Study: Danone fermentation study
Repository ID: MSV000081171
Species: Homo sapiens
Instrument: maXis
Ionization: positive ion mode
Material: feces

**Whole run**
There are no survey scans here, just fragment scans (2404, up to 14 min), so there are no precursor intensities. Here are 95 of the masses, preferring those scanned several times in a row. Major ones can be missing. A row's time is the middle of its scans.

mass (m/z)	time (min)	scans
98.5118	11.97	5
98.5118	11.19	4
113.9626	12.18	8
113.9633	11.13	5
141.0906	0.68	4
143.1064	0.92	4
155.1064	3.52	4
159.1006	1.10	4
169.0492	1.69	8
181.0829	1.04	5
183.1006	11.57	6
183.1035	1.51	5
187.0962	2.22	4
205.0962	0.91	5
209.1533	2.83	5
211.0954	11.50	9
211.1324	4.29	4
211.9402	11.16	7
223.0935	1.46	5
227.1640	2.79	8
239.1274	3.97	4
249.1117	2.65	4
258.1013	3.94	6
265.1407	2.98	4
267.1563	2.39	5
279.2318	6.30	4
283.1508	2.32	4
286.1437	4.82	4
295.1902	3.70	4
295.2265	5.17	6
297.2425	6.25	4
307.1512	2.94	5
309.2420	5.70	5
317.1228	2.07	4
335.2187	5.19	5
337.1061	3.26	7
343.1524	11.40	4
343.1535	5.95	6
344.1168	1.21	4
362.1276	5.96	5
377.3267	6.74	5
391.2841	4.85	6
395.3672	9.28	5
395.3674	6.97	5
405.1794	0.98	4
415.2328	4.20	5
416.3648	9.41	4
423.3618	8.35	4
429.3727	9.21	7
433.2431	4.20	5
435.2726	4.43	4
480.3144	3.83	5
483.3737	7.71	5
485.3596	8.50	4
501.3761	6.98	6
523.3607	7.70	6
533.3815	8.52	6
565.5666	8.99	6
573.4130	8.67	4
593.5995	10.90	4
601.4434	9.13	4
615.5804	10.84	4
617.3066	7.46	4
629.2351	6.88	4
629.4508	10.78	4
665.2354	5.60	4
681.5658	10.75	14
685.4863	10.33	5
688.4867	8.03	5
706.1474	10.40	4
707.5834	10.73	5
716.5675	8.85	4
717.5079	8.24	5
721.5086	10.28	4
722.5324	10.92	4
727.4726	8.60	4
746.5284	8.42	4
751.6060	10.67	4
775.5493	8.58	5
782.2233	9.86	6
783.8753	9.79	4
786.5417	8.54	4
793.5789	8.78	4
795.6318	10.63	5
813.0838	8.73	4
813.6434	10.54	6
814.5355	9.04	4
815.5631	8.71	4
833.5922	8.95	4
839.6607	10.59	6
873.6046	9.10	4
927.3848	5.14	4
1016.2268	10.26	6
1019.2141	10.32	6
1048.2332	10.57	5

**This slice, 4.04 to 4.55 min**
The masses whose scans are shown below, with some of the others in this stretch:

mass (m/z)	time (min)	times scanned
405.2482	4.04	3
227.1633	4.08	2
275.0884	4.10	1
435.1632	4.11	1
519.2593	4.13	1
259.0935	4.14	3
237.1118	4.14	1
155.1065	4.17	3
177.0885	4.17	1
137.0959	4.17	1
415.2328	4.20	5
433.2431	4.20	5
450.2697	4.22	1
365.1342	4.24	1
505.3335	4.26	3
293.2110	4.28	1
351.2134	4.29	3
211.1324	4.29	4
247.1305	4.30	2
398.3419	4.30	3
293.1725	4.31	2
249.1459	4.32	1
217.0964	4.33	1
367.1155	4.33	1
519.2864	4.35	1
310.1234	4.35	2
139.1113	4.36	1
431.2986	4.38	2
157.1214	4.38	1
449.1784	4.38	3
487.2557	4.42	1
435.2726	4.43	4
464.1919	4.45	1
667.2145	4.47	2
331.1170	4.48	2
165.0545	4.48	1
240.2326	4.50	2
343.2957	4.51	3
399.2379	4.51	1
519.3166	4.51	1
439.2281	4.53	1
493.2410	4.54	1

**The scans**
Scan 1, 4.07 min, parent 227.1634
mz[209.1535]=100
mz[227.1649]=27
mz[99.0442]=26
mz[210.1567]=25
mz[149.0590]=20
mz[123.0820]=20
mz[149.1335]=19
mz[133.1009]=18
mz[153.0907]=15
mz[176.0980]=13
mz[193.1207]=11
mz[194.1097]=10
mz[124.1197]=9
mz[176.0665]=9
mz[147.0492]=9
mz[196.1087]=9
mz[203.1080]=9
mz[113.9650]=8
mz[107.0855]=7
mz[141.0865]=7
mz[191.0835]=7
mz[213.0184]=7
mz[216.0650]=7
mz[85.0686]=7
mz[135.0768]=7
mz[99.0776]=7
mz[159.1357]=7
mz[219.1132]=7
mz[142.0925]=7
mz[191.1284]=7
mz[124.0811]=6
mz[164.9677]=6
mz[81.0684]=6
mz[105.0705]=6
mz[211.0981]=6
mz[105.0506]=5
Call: The ion is C13H23O3+.
Peak formulas, by exact mass:
  99.0442 C5H7O2+
  105.0705 C8H9+
  107.0855 C8H11+
  133.1009 C10H13+
  153.0907 C9H13O2+
  193.1207 C12H17O2+
  209.1535 C13H21O2+
  227.1649 C13H23O3+ precursor

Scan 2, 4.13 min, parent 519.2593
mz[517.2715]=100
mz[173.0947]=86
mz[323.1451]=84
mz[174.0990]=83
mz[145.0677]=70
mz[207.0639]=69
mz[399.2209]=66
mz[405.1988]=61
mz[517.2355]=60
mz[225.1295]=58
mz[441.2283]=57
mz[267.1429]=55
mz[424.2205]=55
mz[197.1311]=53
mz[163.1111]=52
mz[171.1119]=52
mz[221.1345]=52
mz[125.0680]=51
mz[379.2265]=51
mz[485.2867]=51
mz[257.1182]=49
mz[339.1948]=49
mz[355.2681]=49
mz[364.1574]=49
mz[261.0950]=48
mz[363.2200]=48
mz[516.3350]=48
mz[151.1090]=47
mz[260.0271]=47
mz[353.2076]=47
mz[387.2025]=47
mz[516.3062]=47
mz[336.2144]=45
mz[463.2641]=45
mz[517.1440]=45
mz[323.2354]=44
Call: The ion is C28H39O9+. A better scan would help confirm this.

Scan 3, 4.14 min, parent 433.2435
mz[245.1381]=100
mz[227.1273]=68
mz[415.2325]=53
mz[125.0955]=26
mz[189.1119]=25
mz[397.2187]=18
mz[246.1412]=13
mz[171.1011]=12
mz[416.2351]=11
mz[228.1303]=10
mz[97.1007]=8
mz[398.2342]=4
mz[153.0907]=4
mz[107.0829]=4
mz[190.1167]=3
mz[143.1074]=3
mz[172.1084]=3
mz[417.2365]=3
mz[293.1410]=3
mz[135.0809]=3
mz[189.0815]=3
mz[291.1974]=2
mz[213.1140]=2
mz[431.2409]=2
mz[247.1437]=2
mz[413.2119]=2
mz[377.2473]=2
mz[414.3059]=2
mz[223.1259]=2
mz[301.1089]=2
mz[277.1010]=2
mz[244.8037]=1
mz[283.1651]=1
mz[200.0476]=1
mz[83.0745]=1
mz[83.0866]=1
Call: Tentative composition C21H37O9+.
Peak formulas, by exact mass:
  97.1007 C7H13+
  125.0955 C8H13O+
  171.1011 C9H15O3+
  189.1119 C9H17O4+
  227.1273 C12H19O4+
  245.1381 C12H21O5+
  415.2325 C21H35O8+

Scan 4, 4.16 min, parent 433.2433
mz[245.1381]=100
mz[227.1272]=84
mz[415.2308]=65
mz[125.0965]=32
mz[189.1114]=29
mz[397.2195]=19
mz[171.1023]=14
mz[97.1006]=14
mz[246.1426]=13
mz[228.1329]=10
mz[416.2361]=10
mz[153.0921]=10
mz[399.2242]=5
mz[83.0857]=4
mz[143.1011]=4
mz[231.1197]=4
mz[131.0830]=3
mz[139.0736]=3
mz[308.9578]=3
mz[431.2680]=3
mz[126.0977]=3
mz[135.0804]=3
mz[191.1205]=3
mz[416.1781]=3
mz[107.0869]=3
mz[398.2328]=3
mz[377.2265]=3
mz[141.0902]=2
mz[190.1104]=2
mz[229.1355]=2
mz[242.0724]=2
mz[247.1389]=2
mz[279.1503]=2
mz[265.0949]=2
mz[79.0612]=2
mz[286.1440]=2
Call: Tentative composition C21H37O9+.
Peak formulas, by exact mass:
  97.1006 C7H13+
  125.0965 C8H13O+
  189.1114 C9H17O4+
  227.1272 C12H19O4+
  245.1381 C12H21O5+
  397.2195 C21H33O7+
  415.2308 C21H35O8+

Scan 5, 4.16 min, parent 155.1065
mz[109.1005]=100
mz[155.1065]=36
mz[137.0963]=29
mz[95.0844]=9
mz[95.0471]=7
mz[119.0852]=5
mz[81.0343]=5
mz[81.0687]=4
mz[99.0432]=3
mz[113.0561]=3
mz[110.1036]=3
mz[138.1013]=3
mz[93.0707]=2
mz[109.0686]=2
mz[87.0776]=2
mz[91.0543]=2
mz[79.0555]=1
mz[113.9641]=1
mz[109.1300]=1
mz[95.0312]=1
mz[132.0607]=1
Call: Likely formula C9H14O2 ([M+H]+, ion C9H15O2+).
Peak formulas, by exact mass:
  81.0343 C5H5O+
  95.0844 C7H11+
  109.1005 C8H13+
  119.0852 C9H11+
  137.0963 C9H13O+
  155.1065 C9H15O2+ precursor
Structure candidates for C9H14O2 [M+H]+, most likely first:
  0.43 2-nonen-4-olide, CCCCCC1C=CC(=O)O1
  0.05 2-butan-2-yl-2,3-dihydropyran-6-one, CCC(C)C1CC=CC(=O)O1
  0.03 2-butyl-3-methyl-2H-furan-5-one, CCCCC1OC(=O)C=C1C
  0.49 none of these

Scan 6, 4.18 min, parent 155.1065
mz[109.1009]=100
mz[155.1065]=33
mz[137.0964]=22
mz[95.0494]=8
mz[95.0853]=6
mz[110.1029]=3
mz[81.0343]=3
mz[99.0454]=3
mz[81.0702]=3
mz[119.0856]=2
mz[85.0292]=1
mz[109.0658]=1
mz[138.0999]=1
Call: The ion is C9H15O2+.
Peak formulas, by exact mass:
  95.0494 C6H7O+
  95.0853 C7H11+
  109.1009 C8H13+
  137.0964 C9H13O+
  155.1065 C9H15O2+ precursor

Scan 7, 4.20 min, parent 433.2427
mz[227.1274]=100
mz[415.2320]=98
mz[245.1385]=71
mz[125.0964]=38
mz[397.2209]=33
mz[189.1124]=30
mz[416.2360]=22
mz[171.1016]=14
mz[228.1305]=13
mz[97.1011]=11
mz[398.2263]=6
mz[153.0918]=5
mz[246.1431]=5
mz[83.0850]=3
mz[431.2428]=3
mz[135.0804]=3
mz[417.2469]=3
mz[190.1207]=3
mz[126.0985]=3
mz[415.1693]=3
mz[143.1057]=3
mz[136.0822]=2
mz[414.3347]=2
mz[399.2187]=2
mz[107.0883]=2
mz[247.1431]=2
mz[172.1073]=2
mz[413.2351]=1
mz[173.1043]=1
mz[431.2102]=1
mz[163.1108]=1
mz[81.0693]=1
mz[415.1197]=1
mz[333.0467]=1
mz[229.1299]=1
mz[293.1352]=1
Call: Tentative composition C21H37O9+.
Peak formulas, by exact mass:
  97.1011 C7H13+
  125.0964 C8H13O+
  171.1016 C9H15O3+
  189.1124 C9H17O4+
  227.1274 C12H19O4+
  245.1385 C12H21O5+
  397.2209 C21H33O7+
  415.2320 C21H35O8+

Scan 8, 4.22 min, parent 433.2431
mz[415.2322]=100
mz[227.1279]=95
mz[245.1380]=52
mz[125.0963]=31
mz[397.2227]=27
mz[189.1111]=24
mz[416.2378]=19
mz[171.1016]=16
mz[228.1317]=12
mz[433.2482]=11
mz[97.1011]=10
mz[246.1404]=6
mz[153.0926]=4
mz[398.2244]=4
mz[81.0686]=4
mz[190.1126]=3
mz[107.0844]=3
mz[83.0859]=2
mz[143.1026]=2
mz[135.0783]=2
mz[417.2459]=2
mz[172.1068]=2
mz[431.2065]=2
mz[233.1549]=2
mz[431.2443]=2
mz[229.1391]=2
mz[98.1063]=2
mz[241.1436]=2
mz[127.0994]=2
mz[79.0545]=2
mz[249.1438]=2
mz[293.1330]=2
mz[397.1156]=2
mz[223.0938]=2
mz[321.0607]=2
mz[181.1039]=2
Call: Tentative composition C21H37O9+.
Peak formulas, by exact mass:
  97.1011 C7H13+
  125.0963 C8H13O+
  171.1016 C9H15O3+
  189.1111 C9H17O4+
  227.1279 C12H19O4+
  245.1380 C12H21O5+
  397.2227 C21H33O7+
  415.2322 C21H35O8+

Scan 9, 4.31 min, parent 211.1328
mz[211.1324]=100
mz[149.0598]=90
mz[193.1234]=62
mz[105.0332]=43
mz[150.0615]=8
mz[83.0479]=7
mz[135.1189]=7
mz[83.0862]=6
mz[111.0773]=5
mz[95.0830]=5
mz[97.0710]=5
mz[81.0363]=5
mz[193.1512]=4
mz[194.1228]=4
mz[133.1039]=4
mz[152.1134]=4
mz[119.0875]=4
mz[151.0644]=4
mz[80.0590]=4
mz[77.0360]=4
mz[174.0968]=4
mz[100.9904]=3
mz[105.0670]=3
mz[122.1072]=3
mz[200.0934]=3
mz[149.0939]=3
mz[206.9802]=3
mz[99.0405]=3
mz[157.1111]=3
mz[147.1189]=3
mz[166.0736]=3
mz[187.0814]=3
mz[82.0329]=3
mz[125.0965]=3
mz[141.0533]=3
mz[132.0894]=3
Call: The ion is C12H19O3+.
Peak formulas, by exact mass:
  83.0862 C6H11+
  105.0332 C7H5O+
  149.0598 C9H9O2+
  211.1324 C12H19O3+ precursor

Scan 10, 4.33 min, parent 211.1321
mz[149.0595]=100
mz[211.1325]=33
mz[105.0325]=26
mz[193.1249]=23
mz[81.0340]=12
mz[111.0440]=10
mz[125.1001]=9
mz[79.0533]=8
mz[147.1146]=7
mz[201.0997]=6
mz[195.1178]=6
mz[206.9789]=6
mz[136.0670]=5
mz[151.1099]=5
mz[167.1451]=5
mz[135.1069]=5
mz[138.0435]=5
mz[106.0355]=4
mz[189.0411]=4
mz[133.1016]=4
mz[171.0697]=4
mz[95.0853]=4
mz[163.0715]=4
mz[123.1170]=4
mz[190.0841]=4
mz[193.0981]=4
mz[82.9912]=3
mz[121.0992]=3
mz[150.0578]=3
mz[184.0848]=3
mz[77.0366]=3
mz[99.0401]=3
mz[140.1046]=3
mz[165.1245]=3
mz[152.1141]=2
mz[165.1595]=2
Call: The ion is C12H19O3+.
Peak formulas, by exact mass:
  79.0533 C6H7+
  81.0340 C5H5O+
  105.0325 C7H5O+
  111.0440 C6H7O2+
  149.0595 C9H9O2+
  211.1325 C12H19O3+ precursor

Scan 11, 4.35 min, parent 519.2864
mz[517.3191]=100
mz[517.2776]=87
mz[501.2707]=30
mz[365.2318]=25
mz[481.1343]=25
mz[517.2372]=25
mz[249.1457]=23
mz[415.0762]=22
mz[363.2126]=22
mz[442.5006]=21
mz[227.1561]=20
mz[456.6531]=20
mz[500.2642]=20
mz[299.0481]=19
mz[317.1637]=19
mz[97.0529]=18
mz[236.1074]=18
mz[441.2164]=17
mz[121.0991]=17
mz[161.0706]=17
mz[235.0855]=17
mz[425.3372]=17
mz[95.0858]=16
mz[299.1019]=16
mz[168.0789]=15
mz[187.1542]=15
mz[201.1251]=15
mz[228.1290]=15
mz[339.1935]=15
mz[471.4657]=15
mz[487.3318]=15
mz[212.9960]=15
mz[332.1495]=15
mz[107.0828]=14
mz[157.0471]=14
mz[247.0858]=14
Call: By mass alone: 95.0858 C7H11+. Formula: undetermined. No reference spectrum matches.

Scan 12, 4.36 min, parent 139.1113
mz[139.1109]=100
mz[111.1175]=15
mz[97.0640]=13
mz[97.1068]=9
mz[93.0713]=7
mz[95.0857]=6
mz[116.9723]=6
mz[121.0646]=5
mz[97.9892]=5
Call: Tentative composition C9H15O+.
Peak formulas, by exact mass:
  95.0857 C7H11+
  97.0640 C6H9O+
  111.1175 C8H15+
  139.1109 C9H15O+ precursor

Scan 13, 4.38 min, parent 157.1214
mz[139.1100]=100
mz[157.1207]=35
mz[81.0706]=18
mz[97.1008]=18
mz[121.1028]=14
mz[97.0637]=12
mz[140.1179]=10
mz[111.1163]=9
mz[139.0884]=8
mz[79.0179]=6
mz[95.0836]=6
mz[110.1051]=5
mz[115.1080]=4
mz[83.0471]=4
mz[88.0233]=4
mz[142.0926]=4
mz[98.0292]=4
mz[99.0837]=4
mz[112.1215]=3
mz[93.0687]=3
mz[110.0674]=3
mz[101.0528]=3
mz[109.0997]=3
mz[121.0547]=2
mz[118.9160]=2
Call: Tentative composition C9H17O2+. Another ion of the same compound would help confirm this.

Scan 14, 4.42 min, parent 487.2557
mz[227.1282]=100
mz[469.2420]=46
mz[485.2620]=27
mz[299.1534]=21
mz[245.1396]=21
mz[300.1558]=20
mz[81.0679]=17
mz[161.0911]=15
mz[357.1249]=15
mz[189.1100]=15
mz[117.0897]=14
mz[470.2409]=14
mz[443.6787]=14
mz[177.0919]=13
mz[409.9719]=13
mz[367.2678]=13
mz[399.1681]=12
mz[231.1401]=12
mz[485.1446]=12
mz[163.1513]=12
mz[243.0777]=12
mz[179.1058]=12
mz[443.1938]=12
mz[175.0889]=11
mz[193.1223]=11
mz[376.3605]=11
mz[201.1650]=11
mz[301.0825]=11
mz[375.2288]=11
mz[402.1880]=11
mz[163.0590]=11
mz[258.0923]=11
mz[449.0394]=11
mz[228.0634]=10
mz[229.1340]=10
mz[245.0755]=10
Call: Losses from the precursor: C12H20O10 to 163.1513. By mass alone: 161.0911 C6H13N2O3+. Formula: undetermined. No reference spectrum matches.

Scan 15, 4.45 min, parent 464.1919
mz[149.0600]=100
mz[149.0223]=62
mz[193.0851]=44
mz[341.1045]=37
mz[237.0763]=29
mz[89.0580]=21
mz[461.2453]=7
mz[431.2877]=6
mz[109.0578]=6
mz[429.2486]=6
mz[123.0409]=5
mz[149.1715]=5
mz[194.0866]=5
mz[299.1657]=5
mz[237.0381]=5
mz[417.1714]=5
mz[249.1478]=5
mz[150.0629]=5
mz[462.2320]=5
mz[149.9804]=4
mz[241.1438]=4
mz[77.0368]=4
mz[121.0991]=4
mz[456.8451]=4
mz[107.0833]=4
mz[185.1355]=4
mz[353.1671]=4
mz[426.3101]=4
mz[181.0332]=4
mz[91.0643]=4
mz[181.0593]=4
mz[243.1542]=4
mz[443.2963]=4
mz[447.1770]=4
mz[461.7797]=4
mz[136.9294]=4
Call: Likely formula C23H26O9 ([M+NH4]+, ion C23H30NO9+). Likely class: Benzene and substituted derivatives.
Peak formulas, by exact mass:
  149.0223 C8H5O3+
  149.0600 C9H9O2+
  181.0332 C5H9O7+
  193.0851 C11H13O3+
  237.0381 C11H9O6+
  237.0763 C12H13O5+
  241.1438 C13H21O4+
  249.1478 C15H21O3+
Structure candidates for C23H26O9 [M+NH4]+, most likely first:
  0.23 O=C(OCCOCCOC(=O)c1ccccc1C(=O)OCCOCCO)c1ccccc1 (in silico)
  0.77 none of these

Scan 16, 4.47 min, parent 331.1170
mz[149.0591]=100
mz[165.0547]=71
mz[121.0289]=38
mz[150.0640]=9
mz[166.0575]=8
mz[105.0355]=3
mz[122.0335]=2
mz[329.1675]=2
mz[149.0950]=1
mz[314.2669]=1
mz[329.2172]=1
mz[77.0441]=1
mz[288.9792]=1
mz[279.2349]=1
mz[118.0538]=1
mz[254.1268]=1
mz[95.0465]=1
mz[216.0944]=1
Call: Likely formula C18H18O6 ([M+H]+, ion C18H19O6+). Likely class: Benzene and substituted derivatives.
Peak formulas, by exact mass:
  121.0289 C7H5O2+
  149.0591 C9H9O2+
  165.0547 C9H9O3+
Structure candidates for C18H18O6 [M+H]+, most likely first:
  0.15 O=C(OCCOCCOC(=O)c1ccc(O)cc1)c1ccccc1 (in silico)
  0.03 O=C(OCCOCCOC(=O)c1ccccc1O)c1ccccc1 (in silico)
  0.82 none of these

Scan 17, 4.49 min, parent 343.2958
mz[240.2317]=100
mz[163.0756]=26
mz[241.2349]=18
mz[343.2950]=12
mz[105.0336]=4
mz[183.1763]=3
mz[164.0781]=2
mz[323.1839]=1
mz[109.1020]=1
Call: The ion is C19H39N2O3+. Likely class: Carboxylic acids and derivatives.
Peak formulas, by exact mass:
  105.0336 C7H5O+
  163.0756 C10H11O2+
  240.2317 C15H30NO+
  343.2950 C19H39N2O3+ precursor

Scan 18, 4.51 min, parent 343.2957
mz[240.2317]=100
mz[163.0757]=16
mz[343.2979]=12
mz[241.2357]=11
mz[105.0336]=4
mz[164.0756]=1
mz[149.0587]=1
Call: The ion is C19H39N2O3+. Likely class: Carboxylic acids and derivatives.
Peak formulas, by exact mass:
  163.0757 C10H11O2+
  240.2317 C15H30NO+
  343.2979 C19H39N2O3+ precursor

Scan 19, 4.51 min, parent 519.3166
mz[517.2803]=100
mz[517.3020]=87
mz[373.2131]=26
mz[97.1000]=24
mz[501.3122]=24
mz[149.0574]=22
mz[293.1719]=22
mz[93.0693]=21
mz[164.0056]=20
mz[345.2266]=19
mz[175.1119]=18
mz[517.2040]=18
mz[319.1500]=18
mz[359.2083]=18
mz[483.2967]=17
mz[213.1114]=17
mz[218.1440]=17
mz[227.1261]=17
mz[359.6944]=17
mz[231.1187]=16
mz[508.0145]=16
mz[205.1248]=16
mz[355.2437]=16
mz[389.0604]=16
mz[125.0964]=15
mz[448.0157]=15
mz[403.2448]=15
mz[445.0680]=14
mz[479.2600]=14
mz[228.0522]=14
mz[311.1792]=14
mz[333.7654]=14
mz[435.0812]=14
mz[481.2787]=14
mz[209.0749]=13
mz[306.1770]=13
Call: By mass alone: 125.0964 C8H13O+, 93.0693 C7H9+. Formula: undetermined. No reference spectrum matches.

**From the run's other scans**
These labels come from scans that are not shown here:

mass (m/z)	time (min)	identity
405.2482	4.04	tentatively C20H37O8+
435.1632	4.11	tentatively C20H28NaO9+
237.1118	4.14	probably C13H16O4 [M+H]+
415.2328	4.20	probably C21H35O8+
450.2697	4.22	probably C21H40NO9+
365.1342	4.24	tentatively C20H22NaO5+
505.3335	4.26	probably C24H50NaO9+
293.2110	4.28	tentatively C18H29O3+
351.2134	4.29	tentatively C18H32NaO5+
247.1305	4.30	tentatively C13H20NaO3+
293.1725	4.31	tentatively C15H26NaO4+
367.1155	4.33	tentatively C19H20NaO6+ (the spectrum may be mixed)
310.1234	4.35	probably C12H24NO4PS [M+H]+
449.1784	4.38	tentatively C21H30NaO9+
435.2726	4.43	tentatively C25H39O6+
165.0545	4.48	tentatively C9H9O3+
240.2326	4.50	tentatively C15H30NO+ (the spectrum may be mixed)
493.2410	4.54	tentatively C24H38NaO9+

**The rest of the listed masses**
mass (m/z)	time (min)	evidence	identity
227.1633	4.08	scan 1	C13H23O3+
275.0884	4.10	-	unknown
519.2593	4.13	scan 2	probably C28H39O9+
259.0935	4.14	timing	probably [M+Na]+ of the molecule that gives 237.1118 (C13H16O4)
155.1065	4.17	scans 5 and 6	probably C9H14O2 [M+H]+
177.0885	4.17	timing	probably [M+Na]+ of the molecule that gives 155.1065 (C9H14O2)
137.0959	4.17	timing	probably [M+H-H2O]+ of the molecule that gives 155.1065 (C9H14O2)
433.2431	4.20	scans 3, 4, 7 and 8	tentatively C21H37O9+
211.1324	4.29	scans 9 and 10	C12H19O3+
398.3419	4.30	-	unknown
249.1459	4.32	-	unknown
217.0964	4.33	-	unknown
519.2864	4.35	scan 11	unknown
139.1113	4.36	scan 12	tentatively C9H15O+
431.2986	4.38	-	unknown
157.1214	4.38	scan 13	tentatively C9H17O2+
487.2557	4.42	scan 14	unknown
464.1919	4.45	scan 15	probably C23H26O9 [M+NH4]+
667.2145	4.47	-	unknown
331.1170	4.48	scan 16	probably C18H18O6 [M+H]+
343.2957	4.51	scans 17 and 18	C19H39N2O3+
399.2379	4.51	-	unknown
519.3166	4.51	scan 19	unknown
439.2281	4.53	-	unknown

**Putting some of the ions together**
- At 4.14 min, 2 masses probably come from one molecule, C13H16O4: 237.1118 [M+H]+ and 259.0935 [M+Na]+.
- At 4.17 min, 3 masses probably come from one molecule, C9H14O2: 155.1065 [M+H]+, 177.0885 [M+Na]+ and 137.0959 [M+H-H2O]+.